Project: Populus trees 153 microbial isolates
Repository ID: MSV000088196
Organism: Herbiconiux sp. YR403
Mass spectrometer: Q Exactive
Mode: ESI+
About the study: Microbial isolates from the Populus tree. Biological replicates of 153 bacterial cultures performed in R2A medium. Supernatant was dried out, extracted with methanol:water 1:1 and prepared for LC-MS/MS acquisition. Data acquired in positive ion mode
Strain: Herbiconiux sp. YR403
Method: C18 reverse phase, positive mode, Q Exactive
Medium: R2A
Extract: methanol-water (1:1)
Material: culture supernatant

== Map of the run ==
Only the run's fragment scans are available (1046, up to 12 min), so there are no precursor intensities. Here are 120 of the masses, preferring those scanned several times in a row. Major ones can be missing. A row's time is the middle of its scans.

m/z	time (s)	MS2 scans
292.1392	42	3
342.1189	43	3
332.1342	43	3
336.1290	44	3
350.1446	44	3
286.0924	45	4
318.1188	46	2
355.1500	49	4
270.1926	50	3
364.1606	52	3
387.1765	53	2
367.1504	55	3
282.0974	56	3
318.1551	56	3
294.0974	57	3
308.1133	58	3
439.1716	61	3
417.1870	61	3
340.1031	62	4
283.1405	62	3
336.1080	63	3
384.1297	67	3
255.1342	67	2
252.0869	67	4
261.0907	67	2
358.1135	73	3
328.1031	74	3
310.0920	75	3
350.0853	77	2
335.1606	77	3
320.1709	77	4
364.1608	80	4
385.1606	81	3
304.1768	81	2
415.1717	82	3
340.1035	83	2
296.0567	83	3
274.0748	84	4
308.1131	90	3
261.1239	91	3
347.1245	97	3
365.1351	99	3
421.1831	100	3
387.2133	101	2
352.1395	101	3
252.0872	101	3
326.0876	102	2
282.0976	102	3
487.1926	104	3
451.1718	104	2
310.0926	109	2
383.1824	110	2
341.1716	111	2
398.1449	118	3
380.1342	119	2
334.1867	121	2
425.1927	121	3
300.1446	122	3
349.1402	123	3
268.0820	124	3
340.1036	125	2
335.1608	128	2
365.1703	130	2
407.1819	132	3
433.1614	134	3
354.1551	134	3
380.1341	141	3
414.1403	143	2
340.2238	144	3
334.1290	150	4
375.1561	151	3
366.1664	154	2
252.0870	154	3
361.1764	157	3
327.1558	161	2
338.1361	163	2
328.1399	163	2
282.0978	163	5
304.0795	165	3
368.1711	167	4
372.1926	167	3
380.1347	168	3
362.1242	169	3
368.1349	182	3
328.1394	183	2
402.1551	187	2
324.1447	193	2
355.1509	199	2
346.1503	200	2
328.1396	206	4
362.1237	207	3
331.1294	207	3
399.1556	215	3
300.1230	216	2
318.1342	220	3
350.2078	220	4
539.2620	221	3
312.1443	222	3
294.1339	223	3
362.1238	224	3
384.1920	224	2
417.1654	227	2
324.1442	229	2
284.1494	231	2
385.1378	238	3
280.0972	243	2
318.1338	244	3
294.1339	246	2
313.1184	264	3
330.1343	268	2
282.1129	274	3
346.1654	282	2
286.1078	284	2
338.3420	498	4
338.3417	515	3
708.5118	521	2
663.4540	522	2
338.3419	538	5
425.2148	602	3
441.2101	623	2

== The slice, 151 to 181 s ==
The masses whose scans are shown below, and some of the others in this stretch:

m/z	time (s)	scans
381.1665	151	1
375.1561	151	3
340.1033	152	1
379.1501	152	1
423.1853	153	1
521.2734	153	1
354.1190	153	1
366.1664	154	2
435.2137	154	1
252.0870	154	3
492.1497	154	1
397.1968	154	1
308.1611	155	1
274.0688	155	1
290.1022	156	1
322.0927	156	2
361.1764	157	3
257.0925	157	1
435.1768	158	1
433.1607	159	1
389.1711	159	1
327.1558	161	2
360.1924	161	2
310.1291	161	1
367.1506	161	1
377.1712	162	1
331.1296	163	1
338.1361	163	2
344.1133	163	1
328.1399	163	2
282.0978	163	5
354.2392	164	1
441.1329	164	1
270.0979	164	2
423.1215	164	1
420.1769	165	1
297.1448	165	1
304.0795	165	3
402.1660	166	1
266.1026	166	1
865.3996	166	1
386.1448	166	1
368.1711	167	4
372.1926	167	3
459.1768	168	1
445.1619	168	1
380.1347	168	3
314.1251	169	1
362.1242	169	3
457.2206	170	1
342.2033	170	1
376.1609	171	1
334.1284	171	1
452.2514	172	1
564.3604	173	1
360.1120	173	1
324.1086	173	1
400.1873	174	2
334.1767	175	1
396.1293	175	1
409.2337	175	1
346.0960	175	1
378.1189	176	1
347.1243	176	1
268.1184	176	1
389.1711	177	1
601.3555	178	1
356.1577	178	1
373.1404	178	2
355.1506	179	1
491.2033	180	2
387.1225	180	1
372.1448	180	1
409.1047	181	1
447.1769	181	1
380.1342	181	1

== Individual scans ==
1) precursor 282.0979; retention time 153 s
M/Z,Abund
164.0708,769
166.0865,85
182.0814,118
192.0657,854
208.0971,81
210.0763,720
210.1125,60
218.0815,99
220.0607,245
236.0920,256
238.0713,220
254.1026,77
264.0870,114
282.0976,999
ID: Composition C13H16NO6+; not identified further. (p = 1.00)

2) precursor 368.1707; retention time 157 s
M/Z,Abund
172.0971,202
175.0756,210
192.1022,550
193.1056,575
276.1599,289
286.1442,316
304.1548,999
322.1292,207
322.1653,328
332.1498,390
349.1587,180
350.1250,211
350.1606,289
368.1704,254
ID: Composition C18H26NO7+; not identified further. (p = 1.00)

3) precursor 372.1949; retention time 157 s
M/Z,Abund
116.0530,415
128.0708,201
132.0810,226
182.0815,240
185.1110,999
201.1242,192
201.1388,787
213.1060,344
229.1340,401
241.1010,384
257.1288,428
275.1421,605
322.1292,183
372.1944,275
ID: Likely formula C17H29N3O4S ([M+H]+, ion C17H30N3O4S+). This scan alone may not settle the call. (p = 0.75)

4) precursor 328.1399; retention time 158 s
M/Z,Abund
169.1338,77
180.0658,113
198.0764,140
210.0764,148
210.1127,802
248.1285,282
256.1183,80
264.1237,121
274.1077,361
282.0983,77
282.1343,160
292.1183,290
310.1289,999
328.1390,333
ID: Likely formula C15H21NO7 ([M+H]+, ion C15H22NO7+). (p = 0.88)

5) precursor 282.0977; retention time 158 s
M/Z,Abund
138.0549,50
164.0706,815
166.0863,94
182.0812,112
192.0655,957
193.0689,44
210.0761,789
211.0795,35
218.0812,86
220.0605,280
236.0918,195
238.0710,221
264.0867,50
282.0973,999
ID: Likely formula C13H15NO6 ([M+H]+, ion C13H16NO6+). (p = 0.77)

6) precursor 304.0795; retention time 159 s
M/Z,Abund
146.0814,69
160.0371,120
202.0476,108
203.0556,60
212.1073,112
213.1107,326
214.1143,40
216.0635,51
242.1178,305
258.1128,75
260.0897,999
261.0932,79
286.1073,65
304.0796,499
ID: Elutes with scan 5, and the two masses fit one molecule, C13H15NO6, as [M+H]+ there and [M+Na]+ here. So this ion is probably C13H15NNaO6+.

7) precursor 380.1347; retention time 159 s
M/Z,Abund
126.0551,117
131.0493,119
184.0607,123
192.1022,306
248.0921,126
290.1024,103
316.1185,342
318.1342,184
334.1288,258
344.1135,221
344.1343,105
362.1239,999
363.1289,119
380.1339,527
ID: Composition C18H22NO8+; not identified further. (p = 1.00)

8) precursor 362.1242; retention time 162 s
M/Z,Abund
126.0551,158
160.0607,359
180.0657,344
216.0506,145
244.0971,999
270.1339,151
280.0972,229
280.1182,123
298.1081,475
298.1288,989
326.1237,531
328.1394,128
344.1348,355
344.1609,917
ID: Precursor loses CH2O2 + H2O to 298.1081. Ion formula probably C18H20NO7+.

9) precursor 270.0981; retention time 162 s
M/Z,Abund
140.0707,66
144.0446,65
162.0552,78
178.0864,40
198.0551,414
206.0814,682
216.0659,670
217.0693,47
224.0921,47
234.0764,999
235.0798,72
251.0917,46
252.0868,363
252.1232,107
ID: Likely formula C12H15NO6 ([M+H]+, ion C12H16NO6+). (p = 0.95).
Possible structures for C12H15NO6 [M+H]+ (probability): 48% 2-(2,3,4,5-tetrahydroxypent-1-enylamino)benzoic acid, O=C(O)c1ccccc1NC=C(O)C(O)C(O)CO; 13% 2-[(2,3,4-trihydroxyoxolan-2-yl)methylamino]benzoic acid, O=C(O)c1ccccc1NCC1(O)OCC(O)C1O; 6% Nc1c(C(=O)O)cccc1C1OC(CO)C(O)C1O; 4% O=C(O)c1ccccc1NC1OC(CO)C(O)C1O; 4% 2-[(3,4,5-trihydroxyoxan-2-yl)amino]benzoic acid, O=C(O)c1ccccc1NC1OCC(O)C(O)C1O; 25% other

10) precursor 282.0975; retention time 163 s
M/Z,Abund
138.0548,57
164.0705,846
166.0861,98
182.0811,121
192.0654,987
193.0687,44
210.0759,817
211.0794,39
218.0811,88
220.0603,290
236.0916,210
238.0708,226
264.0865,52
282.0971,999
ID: Composition C13H16NO6+; not identified further. (p = 1.00)

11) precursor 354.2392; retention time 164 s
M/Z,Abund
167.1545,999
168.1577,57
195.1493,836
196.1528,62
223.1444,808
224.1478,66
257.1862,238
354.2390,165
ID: Likely formula C18H31N3O4 ([M+H]+, ion C18H32N3O4+). (p = 0.92)

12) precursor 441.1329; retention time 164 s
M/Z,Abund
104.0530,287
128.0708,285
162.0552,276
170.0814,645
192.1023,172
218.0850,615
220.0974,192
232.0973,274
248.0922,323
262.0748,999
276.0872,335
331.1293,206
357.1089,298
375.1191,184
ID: Ion formula probably C19H25N2O8S+. (p = 0.54)

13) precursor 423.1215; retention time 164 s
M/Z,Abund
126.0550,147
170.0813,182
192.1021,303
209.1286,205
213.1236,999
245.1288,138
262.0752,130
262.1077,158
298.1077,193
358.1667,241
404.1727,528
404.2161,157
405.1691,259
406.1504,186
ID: Low-mass fragments fit 170.0813 C8H12NO3+. No confident formula. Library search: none.

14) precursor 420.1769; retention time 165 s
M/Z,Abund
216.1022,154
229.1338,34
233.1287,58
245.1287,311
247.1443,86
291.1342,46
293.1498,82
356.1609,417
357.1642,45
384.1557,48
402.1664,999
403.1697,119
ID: Likely formula C20H25N3O7 ([M+H]+, ion C20H26N3O7+). (p = 0.94) Likely class: Carboxylic acids and derivatives.

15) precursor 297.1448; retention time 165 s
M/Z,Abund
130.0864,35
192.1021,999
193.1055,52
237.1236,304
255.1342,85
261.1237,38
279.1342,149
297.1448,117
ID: Likely formula C14H20N2O5 ([M+H]+, ion C14H21N2O5+). (p = 0.99).
Possible structures for C14H20N2O5 [M+H]+ (probability): 17% CC(=O)NC(CCCCNCC(=O)c1ccco1)C(=O)O (in silico); 83% other

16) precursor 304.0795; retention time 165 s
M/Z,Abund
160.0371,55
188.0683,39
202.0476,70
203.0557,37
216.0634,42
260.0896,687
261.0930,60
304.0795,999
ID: Elutes with scan 5, and together they fit one molecule, C13H15NO6, as [M+H]+ there and [M+Na]+ here. The ion is then C13H15NNaO6+.

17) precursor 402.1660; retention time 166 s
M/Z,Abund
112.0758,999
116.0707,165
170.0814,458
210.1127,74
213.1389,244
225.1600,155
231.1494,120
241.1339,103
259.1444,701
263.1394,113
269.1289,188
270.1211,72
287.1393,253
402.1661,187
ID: Ion formula probably C20H24N3O6+. (p = 0.79)

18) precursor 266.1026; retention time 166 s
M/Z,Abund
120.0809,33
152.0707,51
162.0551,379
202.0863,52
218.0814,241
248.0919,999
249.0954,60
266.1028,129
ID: Likely formula C13H15NO5 ([M+H]+, ion C13H16NO5+). (p = 0.93).
Possible structures for C13H15NO5 [M+H]+ (probability): 17% CC12C=CC3(O1)C(C(=O)N1CCCOC13)C2C(=O)O; 7% CCC1(O)c2cc3n(c(=O)c2COC1O)CCC3=O; 76% other

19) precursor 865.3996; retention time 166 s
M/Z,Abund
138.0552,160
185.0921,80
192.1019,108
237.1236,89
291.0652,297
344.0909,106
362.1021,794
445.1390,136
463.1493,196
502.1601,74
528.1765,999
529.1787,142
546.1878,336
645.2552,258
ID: Low-mass fragments fit 138.0552 C7H8NO2+. No confident formula. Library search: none.

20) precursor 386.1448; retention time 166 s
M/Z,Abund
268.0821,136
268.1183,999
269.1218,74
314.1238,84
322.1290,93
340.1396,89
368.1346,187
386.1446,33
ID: Ion formula probably C17H24NO9+. (p = 0.55)

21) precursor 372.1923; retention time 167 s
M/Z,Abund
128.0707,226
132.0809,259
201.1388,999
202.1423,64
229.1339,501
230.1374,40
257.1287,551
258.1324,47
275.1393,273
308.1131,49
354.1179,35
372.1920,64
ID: Likely formula C20H25N3O4 ([M+H]+, ion C20H26N3O4+). (p = 0.98) Likely class: Carboxylic acids and derivatives.

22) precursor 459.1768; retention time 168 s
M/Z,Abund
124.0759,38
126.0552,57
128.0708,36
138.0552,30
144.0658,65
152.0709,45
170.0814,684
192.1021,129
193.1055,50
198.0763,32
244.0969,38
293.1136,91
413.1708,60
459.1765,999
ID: Likely formula C23H26N2O8 ([M+H]+, ion C23H27N2O8+). (p = 0.83)

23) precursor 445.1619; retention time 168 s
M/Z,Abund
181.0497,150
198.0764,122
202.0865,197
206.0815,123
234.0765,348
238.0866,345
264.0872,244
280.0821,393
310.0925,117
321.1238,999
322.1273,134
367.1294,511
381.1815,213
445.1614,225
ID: Ranked ion formulas (unconfirmed): C22H25N2O8+, score 0.67. The first would be C22H24N2O8 as [M+H]+. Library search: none.

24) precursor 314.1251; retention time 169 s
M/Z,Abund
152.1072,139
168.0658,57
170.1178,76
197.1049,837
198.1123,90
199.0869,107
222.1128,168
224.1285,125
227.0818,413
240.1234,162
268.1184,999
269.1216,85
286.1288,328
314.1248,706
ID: Likely formula C15H15N5O3 ([M+H]+, ion C15H16N5O3+).

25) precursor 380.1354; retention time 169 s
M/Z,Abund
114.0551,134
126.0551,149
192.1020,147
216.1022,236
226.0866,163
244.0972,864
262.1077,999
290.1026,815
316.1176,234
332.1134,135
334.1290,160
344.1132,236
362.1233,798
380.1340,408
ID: Precursor loses CH2O2 to 334.1290. Likely formula C18H21NO8 ([M+H]+, ion C18H22NO8+). (p = 0.86)

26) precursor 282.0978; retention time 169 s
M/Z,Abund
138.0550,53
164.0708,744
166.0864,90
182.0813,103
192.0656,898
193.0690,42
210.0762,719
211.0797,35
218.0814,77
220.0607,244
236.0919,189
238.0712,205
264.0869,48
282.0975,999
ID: Composition C13H16NO6+; not identified further. (p = 1.00)

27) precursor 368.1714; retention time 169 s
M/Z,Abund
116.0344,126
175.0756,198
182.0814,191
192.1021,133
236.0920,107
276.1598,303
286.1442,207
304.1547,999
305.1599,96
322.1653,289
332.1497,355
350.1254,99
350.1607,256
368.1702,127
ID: Likely formula C18H25NO7 ([M+H]+, ion C18H26NO7+). (p = 0.97)

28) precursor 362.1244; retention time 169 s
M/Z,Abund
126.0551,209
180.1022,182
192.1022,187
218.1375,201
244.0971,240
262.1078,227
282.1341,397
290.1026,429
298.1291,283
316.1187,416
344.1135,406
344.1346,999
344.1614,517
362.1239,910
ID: Precursor loses H2O to 344.1135, CH2O2 to 316.1187. Likely formula C18H19NO7 ([M+H]+, ion C18H20NO7+). This scan alone may not settle the call. (p = 0.74).
Possible structures for C18H19NO7 [M+H]+ (probability): 21% O=C(O)C(Cc1ccc(O)cc1)NC(Cc1ccc(O)c(O)c1)C(=O)O; 79% other

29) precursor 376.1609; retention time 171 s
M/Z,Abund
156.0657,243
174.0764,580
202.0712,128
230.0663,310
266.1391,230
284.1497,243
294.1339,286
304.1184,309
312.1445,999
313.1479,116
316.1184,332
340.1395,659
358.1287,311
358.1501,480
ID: Precursor loses H2O to 358.1501, 2 H2O to 340.1395, CH2O2 + H2O to 312.1445. Ion formula probably C16H26NO9+. (p = 0.54)

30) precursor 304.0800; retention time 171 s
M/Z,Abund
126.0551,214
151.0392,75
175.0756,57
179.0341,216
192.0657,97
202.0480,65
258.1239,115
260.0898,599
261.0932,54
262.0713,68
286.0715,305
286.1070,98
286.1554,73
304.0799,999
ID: This mass peaks at the same time as that of scan 5, and together they fit one molecule, C13H15NO6, as [M+H]+ there and [M+Na]+ here. The ion is then C13H15NNaO6+.

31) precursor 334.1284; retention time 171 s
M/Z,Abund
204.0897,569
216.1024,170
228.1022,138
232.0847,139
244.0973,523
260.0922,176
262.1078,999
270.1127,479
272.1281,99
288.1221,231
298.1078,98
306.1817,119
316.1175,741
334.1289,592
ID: Likely formula C17H19NO6 ([M+H]+, ion C17H20NO6+). (p = 0.93).
Possible structures for C17H19NO6 [M+H]+ (probability): 7% CC1=CC2Oc3c(cc(O)cc3NC(=O)C(CO)C1=O)CCC2O (in silico); 4% O=C1CC23C=CC(CC24C2=C(CCN14)COC1(C2)OCCO1)OO3; 3% CC1=CC2Oc3c(cc(O)cc3NC(=O)C(C)C1=O)CC(O)C2O (in silico); 86% other

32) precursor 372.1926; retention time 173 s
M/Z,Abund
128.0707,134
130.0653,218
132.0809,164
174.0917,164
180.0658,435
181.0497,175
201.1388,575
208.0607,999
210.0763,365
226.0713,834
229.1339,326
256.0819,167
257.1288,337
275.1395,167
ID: Likely formula C20H25N3O4 ([M+H]+, ion C20H26N3O4+). This scan alone may not settle the call. (p = 0.83)

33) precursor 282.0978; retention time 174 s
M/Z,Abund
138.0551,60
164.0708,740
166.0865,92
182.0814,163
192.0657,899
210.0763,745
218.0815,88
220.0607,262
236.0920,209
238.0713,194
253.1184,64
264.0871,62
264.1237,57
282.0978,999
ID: Likely formula C13H15NO6 ([M+H]+, ion C13H16NO6+). (p = 0.77)

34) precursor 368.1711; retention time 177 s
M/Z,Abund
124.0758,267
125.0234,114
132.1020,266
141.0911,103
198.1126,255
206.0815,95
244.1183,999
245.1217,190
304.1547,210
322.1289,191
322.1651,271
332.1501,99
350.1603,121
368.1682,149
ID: Likely formula C18H25NO7 ([M+H]+, ion C18H26NO7+). (p = 0.92)

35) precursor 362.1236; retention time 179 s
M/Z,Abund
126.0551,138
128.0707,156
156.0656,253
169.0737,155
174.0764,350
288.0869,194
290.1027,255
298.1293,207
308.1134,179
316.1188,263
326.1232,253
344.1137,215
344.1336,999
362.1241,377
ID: Precursor loses H2O to 344.1137, CH2O2 to 316.1188. Likely formula C18H19NO7 ([M+H]+, ion C18H20NO7+). (p = 0.83).
Possible structures for C18H19NO7 [M+H]+ (probability): 29% O=C(O)C(Cc1ccc(O)cc1)NC(Cc1ccc(O)c(O)c1)C(=O)O; 71% other

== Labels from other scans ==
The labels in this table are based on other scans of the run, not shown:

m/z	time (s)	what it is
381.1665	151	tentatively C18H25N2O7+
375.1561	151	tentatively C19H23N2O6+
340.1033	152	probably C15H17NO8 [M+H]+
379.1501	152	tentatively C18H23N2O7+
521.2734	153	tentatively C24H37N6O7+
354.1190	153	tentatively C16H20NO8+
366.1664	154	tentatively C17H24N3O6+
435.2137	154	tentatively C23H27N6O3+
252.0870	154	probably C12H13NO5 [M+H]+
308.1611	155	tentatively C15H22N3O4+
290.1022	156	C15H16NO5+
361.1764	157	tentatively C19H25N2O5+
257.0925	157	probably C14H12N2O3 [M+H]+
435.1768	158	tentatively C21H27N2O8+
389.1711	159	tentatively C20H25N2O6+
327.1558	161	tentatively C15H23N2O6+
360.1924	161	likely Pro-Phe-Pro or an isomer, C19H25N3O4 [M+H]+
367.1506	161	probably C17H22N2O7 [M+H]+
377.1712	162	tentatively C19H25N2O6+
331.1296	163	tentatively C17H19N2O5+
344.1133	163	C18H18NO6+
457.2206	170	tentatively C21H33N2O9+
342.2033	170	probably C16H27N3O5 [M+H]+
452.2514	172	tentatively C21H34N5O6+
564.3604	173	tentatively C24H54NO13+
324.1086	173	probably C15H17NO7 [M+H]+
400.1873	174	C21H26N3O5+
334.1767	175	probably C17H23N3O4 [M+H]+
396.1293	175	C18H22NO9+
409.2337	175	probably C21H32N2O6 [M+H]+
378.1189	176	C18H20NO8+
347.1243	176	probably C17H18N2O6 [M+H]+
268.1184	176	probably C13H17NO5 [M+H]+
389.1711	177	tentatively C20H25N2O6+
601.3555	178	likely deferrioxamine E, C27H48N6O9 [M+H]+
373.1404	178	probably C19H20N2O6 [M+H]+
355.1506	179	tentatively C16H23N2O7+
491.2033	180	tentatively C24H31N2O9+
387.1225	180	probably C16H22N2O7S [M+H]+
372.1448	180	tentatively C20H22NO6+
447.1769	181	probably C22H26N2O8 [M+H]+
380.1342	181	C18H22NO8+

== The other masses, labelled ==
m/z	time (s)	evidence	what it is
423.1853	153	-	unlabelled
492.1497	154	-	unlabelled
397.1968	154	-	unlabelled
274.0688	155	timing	probably [M+Na]+ of the molecule that gives 252.0870 (C12H13NO5)
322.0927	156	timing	probably [M+H-H2O]+ of the molecule that gives 340.1033 (C15H17NO8)
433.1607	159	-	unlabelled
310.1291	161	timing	probably [M+H-H2O]+ of the molecule that gives 328.1399 (C15H21NO7)
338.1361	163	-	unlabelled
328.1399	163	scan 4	probably C15H21NO7 [M+H]+
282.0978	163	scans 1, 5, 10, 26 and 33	probably C13H15NO6 [M+H]+
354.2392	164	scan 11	probably C18H31N3O4 [M+H]+
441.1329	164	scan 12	tentatively C19H25N2O8S+
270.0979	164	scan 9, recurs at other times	probably C12H15NO6 [M+H]+ (perhaps background, or a peak's tail)
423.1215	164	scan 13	unlabelled
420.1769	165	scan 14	probably C20H25N3O7 [M+H]+
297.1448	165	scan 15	probably C14H20N2O5 [M+H]+
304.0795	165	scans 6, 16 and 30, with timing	probably [M+Na]+ of the molecule that gives 282.0978 (C13H15NO6)
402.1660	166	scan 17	tentatively C20H24N3O6+
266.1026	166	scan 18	probably C13H15NO5 [M+H]+
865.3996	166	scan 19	unlabelled
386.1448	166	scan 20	tentatively C17H24NO9+
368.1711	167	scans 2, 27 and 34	probably C18H25NO7 [M+H]+
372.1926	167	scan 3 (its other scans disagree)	probably C17H29N3O4S [M+H]+
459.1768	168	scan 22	probably C23H26N2O8 [M+H]+
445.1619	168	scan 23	unlabelled
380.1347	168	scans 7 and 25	probably C18H21NO8 [M+H]+
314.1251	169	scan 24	probably C15H15N5O3 [M+H]+
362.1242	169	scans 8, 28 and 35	probably C18H19NO7 [M+H]+
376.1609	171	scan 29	tentatively C16H26NO9+
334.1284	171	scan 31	probably C17H19NO6 [M+H]+
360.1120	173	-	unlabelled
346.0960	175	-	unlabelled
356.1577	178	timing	probably [M+Na]+ of the molecule that gives 334.1767 (C17H23N3O4)
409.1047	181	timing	probably [M+Na]+ of the molecule that gives 387.1225 (C16H22N2O7S)

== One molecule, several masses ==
- At 152 s, 2 masses probably come from one molecule, C15H17NO8: 340.1033 [M+H]+ and 322.0927 [M+H-H2O]+.
- At 154 s, 2 masses probably come from one molecule, C12H13NO5: 252.0870 [M+H]+ and 274.0688 [M+Na]+.
- At 163 s, 2 masses probably come from one molecule, C15H21NO7: 328.1399 [M+H]+ and 310.1291 [M+H-H2O]+.
- At 163 s, 2 masses probably come from one molecule, C13H15NO6: 282.0978 [M+H]+ and 304.0795 [M+Na]+.
- At 175 s, 2 masses probably come from one molecule, C17H23N3O4: 334.1767 [M+H]+ and 356.1577 [M+Na]+.
- At 180 s, 2 masses probably come from one molecule, C16H22N2O7S: 387.1225 [M+H]+ and 409.1047 [M+Na]+.